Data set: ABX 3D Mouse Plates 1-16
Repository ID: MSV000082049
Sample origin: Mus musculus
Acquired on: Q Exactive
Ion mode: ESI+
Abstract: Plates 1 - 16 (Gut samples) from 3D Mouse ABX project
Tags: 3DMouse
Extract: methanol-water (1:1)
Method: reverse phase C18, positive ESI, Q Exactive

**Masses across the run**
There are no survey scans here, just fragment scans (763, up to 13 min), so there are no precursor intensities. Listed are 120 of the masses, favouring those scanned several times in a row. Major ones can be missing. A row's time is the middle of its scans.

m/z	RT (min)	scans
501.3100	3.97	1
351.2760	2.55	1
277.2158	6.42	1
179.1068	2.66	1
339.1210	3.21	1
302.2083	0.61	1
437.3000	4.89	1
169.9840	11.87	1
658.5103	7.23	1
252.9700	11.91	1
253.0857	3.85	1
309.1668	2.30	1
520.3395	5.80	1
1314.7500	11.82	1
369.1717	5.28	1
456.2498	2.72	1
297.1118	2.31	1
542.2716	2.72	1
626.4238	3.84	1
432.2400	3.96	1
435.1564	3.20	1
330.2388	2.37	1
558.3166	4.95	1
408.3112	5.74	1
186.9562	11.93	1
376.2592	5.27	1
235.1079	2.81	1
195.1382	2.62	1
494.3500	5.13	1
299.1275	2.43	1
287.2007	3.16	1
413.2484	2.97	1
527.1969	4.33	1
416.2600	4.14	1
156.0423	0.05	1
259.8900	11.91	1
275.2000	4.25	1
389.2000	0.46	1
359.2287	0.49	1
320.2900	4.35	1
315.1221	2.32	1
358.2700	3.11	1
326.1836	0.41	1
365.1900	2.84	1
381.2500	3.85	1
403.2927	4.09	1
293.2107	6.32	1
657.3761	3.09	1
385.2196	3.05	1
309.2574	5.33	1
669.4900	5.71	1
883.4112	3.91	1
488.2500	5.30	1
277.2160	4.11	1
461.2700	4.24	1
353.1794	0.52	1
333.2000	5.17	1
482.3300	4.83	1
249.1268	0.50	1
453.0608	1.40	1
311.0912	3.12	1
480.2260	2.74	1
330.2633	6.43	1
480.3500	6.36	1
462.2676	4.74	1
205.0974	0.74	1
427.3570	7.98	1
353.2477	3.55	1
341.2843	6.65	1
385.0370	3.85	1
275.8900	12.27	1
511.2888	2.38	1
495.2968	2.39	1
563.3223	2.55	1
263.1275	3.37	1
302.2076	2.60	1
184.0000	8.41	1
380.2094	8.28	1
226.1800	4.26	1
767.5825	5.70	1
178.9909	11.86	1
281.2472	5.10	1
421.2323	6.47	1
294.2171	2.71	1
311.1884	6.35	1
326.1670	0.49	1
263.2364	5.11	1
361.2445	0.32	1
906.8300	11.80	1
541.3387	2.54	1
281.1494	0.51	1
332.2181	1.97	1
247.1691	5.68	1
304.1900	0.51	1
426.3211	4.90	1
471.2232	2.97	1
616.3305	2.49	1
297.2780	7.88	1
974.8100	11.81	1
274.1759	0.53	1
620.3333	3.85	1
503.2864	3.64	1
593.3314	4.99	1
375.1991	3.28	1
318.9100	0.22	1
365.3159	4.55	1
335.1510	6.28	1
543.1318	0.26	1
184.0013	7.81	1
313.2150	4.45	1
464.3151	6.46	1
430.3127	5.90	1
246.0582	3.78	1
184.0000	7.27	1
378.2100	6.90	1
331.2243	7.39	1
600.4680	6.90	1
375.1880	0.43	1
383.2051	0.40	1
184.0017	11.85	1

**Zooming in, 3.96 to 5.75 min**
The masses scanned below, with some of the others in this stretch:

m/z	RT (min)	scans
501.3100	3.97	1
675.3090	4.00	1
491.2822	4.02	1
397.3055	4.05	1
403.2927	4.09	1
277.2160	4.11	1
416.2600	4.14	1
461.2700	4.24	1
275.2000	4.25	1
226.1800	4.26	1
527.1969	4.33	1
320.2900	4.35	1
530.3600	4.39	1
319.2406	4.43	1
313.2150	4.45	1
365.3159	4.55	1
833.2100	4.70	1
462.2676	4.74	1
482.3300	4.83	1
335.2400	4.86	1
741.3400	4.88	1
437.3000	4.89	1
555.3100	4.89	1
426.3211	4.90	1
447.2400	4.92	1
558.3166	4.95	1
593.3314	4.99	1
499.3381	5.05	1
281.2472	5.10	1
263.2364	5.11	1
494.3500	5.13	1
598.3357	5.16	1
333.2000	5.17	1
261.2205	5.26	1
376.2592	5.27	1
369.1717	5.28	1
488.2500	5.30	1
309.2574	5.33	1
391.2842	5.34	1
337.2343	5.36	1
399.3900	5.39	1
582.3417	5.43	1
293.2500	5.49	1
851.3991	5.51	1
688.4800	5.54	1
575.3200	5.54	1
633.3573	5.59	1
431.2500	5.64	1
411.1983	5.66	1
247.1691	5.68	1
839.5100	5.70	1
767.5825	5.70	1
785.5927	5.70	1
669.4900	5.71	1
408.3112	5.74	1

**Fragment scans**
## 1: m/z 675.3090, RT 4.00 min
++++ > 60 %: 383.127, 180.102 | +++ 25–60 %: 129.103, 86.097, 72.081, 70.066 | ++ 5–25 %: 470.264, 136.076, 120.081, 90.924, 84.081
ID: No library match. No formula scored well. Small ions: 136.076 C8H10NO+, 129.103 C6H13N2O+, 120.081 C8H10N+, 86.097 C5H12N+, 84.081 C5H10N+, 72.081 C4H10N+, 70.066 C4H8N+. Commonly read as 86.097 (leucine or isoleucine immonium), 84.081 (lysine or pipecolate immonium), 70.066 (proline immonium), though other structures fit.

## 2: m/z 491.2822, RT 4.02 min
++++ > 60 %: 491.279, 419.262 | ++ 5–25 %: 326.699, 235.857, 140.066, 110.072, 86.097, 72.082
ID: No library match. No formula scored well. Small ions: 86.097 C5H12N+.

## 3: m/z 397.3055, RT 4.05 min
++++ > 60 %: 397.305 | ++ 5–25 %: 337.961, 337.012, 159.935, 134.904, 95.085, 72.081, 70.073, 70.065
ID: Tentative composition C22H41N2O4+.

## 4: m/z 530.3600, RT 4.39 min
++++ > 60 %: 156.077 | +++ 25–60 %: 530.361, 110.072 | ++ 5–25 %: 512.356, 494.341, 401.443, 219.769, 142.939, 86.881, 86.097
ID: Likely His-CDCA, CC(CCC(=O)NC(Cc1cnc[nH]1)C(=O)O)C1CCC2C3C(O)CC4CC(O)CCC4(C)C3CCC12C or a close isomer (C30H47N3O5, [M+H]+).
Annotated peaks:
- 86.097 C5H12N+
- 110.072 C5H8N3+
- 156.077 C6H10N3O2+
- 530.361 C30H48N3O5+ (precursor)

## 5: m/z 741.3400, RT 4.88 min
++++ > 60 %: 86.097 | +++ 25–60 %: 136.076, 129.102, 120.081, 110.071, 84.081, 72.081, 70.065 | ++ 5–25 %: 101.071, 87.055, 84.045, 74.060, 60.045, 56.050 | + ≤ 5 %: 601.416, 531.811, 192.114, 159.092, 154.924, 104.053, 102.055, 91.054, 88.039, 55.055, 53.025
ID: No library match. Candidate ion formulas, none certain: C30H53N4O17+, score 0.38. Small ions: 136.076 C8H10NO+, 129.102 C6H13N2O+, 120.081 C8H10N+, 110.071 C5H8N3+, 101.071 C4H9N2O+, 87.055 C3H7N2O+, 86.097 C5H12N+, 84.081 C5H10N+, 84.045 C4H6NO+, 74.060 C3H8NO+, 72.081 C4H10N+, 70.065 C4H8N+, 60.045 C2H6NO+, 56.050 C3H6N+. Commonly read as 136.076 (tyrosine immonium), 120.081 (phenylalanine immonium), 110.071 (histidine immonium), though other structures fit.

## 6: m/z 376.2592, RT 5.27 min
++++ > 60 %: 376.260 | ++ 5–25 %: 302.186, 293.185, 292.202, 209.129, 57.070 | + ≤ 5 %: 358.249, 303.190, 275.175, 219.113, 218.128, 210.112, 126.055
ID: [M+H]+ of C21H33N3O3, probably CC(C)(C)C(=O)Nc1cc(NC(=O)C(C)(C)C)cc(NC(=O)C(C)(C)C)c1.
Candidates for C21H33N3O3 [M+H]+, with the chance of each:
- CC(C)(C)C(=O)Nc1cc(NC(=O)C(C)(C)C)cc(NC(=O)C(C)(C)C)c1 0.76
- not listed 0.24
Annotated peaks:
- 57.070 C4H9+ from *C(C)(C)C
- 209.129 C11H17N2O2+
- 210.112 C11H16NO3+
- 218.128 C12H16N3O+
- 219.113 C12H15N2O2+
- 275.175 C16H23N2O2+ from *c1cc(NC(=O)C(C)(C)C)cc(NC(=O)C(C)(C)C)c1
- 292.202 C16H26N3O2+ from *Nc1cc(NC(=O)C(C)(C)C)cc(NC(=O)C(C)(C)C)c1
- 293.185 C16H25N2O3+ loss of C5H9N
- 302.186 C17H24N3O2+ loss of C4H10O
- 358.249 C21H32N3O2+ loss of H2O
- 376.260 C21H34N3O3+ (precursor)

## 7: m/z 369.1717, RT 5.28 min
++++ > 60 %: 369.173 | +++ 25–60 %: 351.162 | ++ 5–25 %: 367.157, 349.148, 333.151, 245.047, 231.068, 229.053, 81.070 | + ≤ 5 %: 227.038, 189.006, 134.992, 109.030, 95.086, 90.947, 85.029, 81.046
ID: Likely iron adduct ion: FeC18H33O4+.

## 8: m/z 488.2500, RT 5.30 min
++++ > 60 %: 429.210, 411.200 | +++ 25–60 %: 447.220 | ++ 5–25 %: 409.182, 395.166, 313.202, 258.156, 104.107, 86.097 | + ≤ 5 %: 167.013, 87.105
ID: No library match. No formula scored well. Small ions: 104.107 C5H14NO+, 86.097 C5H12N+.

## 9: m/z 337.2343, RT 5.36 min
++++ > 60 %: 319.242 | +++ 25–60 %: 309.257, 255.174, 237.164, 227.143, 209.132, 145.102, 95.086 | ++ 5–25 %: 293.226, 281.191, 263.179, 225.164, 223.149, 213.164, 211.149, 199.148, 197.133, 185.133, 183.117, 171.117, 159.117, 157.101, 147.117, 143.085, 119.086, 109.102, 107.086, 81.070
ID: Composition C18H34NaO4+; not identified further. Another ion of the same compound would help confirm this.

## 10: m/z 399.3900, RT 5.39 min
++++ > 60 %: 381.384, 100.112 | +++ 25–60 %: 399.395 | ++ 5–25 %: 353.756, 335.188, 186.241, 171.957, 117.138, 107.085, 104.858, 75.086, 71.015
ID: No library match. No formula scored well. Small ions: 117.138 C6H17N2+, 100.112 C6H14N+.

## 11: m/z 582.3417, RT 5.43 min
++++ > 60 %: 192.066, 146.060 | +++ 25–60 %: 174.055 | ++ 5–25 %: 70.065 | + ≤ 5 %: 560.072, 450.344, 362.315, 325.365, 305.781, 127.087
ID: Tentative composition C34H48NO7+.
Annotated peaks:
- 70.065 C4H8N+
- 146.060 C9H8NO+
- 174.055 C10H8NO2+
- 192.066 C10H10NO3+

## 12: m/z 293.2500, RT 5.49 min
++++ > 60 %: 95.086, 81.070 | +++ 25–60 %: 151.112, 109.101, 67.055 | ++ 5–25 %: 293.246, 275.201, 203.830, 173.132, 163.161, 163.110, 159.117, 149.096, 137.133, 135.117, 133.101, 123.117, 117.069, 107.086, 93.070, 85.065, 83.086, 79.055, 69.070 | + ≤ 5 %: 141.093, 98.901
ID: Tentative composition C19H33O2+.
Annotated peaks:
- 67.055 C5H7+
- 69.070 C5H9+
- 79.055 C6H7+
- 81.070 C6H9+
- 83.086 C6H11+
- 85.065 C5H9O+
- 93.070 C7H9+
- 95.086 C7H11+
- 107.086 C8H11+
- 109.101 C8H13+
- 117.069 C9H9+
- 123.117 C9H15+
- 133.101 C10H13+
- 135.117 C10H15+
- 137.133 C10H17+
- 149.096 C10H13O+
- 151.112 C10H15O+
- 159.117 C12H15+
- 293.246 C19H33O2+ (precursor)

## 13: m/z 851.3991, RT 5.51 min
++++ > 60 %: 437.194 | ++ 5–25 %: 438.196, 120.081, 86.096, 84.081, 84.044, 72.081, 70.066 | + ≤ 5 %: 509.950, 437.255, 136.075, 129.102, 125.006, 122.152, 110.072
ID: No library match. No formula scored well. Small ions: 120.081 C8H10N+, 86.096 C5H12N+, 84.081 C5H10N+, 84.044 C4H6NO+, 72.081 C4H10N+, 70.066 C4H8N+. Commonly read as 86.096 (leucine or isoleucine immonium), though other structures fit.

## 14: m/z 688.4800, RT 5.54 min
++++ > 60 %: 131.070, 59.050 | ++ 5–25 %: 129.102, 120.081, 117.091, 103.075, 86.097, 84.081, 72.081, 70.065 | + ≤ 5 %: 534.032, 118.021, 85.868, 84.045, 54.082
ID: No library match. Candidate ion formulas, none certain: C40H66NO8+, score 0.23. Small ions: 131.070 C6H11O3+, 120.081 C8H10N+, 117.091 C6H13O2+, 103.075 C5H11O2+, 86.097 C5H12N+, 84.081 C5H10N+, 72.081 C4H10N+, 70.065 C4H8N+, 59.050 C3H7O+. Commonly read as 86.097 (leucine or isoleucine immonium), though other structures fit.

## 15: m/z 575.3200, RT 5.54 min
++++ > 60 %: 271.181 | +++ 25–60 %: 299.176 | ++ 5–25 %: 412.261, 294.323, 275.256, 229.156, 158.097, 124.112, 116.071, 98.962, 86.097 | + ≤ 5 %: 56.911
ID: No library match. No formula scored well. Small ions: 158.097 C11H12N+, 124.112 C8H14N+, 116.071 C5H10NO2+, 86.097 C5H12N+.

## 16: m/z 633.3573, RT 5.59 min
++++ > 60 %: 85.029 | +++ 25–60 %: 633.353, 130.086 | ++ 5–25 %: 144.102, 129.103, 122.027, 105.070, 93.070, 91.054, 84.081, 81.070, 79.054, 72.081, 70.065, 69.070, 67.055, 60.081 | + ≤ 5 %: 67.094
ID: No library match. Candidate ion formulas, none certain: C34H53N2O7S+, score 0.10. Small ions: 144.102 C7H14NO2+, 130.086 C6H12NO2+, 129.103 C6H13N2O+, 105.070 C8H9+, 93.070 C7H9+, 91.054 C7H7+, 85.029 C4H5O2+, 84.081 C5H10N+, 81.070 C6H9+, 79.054 C6H7+, 72.081 C4H10N+, 70.065 C4H8N+, 69.070 C5H9+, 67.055 C5H7+, 60.081 C3H10N+. Commonly read as 85.029 (the acylcarnitine marker), though other structures fit.

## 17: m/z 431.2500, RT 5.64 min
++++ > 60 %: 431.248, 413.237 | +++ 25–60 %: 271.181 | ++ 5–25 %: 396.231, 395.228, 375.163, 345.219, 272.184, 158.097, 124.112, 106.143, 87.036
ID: Tentative composition C28H32FN2O+. This scan alone may not settle the call.

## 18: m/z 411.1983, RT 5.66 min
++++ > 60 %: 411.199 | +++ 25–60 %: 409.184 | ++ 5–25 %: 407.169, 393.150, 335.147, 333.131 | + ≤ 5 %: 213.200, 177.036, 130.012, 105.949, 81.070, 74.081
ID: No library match. Candidate ion formulas, none certain: C19H32NaO8+, score 0.33; C25H31O3S+, score 0.18. Small ions: 81.070 C6H9+.

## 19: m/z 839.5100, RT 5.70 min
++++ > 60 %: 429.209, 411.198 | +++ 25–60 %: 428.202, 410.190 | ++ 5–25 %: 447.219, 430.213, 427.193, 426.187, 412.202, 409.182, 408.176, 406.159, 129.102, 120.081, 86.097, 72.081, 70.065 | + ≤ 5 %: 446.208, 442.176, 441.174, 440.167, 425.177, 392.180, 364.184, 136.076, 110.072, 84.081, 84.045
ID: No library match. No formula scored well. Small ions: 129.102 C6H13N2O+, 120.081 C8H10N+, 86.097 C5H12N+, 72.081 C4H10N+, 70.065 C4H8N+.

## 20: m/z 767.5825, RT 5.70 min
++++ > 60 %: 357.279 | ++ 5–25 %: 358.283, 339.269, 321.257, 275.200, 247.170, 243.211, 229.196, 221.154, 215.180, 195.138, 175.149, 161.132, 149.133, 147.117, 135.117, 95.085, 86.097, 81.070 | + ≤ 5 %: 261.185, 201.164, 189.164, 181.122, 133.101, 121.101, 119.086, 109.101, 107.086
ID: [M+H]+ of C48H78O7; a weak lead is CC(CCC(=O)OC1CCC2(C)C(CCC3C2CC(O)C2(C)C(C(C)CCC(=O)O)CCC32)C1)C1CCC2C3CCC4CC(O)CCC4(C)C3CC(O)C12C or something close to it.
Annotated peaks:
- 81.070 C6H9+
- 95.085 C7H11+
- 107.086 C8H11+
- 109.101 C8H13+
- 121.101 C9H13+
- 133.101 C10H13+
- 135.117 C10H15+
- 147.117 C11H15+
- 149.133 C11H17+
- 161.132 C12H17+
- 175.149 C13H19+
- 189.164 C14H21+
- 195.138 C12H19O2+
- 201.164 C15H21+
- 215.180 C16H23+
- 221.154 C14H21O2+
- 229.196 C17H25+
- 243.211 C18H27+
- 247.170 C16H23O2+
- 261.185 C17H25O2+
- 275.200 C18H27O2+
- 321.257 C24H33+
- 339.269 C24H35O+
- 357.279 C24H37O2+

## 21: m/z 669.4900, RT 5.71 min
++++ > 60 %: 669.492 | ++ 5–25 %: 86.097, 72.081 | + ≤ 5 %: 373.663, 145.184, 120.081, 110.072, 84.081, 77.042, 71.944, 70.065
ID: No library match. No formula scored well. Small ions: 120.081 C8H10N+, 86.097 C5H12N+, 84.081 C5H10N+, 72.081 C4H10N+, 70.065 C4H8N+. Commonly read as 120.081 (phenylalanine immonium), 86.097 (leucine or isoleucine immonium), 84.081 (lysine or pipecolate immonium), though other structures fit.

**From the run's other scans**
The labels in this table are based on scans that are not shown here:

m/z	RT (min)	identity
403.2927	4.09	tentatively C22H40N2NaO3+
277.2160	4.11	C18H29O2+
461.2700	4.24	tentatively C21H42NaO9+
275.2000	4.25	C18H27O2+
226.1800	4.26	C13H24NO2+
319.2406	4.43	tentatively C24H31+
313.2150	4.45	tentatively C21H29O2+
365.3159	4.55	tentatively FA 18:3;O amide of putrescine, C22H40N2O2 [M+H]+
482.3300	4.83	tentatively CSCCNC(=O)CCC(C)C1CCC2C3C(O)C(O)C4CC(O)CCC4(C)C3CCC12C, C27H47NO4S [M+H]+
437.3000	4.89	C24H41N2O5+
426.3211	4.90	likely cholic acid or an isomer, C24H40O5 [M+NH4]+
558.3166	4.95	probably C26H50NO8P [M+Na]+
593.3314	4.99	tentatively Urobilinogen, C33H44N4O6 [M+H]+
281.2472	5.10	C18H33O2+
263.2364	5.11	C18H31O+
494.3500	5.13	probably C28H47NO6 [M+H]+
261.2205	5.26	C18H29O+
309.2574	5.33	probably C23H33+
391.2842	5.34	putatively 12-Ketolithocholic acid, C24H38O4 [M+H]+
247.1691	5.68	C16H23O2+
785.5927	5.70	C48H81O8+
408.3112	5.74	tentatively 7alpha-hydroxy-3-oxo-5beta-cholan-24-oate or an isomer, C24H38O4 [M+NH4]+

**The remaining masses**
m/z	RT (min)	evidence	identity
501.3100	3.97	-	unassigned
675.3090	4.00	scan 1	unassigned
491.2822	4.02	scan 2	unassigned
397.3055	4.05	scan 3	tentatively C22H41N2O4+
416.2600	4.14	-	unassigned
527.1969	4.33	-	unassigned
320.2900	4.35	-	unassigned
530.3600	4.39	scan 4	likely His-CDCA or an isomer, C30H47N3O5 [M+H]+
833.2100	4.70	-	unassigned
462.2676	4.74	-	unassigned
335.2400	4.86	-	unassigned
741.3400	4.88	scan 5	unassigned
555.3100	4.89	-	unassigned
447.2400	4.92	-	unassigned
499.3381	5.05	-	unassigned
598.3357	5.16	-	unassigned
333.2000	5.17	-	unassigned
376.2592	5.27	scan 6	likely CC(C)(C)C(=O)Nc1cc(NC(=O)C(C)(C)C)cc(NC(=O)C(C)(C)C)c1, C21H33N3O3 [M+H]+, usually a lab contaminant
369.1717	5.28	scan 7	probably an iron adduct ion
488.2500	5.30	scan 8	unassigned
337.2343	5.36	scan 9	probably C18H34NaO4+
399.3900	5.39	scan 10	unassigned
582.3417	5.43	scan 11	tentatively C34H48NO7+
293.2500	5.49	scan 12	tentatively C19H33O2+
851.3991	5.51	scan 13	unassigned
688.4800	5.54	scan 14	unassigned
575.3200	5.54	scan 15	unassigned
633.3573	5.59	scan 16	unassigned
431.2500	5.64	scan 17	tentatively C28H32FN2O+
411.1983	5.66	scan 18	unassigned
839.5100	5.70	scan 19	unassigned
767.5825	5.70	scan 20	tentatively CC(CCC(=O)OC1CCC2(C)C(CCC3C2CC(O)C2(C)C(C(C)CCC(=O)O)CCC32)C1)C1CCC2C3CCC4CC(O)CCC4(C)C3CC(O)C12C or an isomer, C48H78O7 [M+H]+
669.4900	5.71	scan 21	unassigned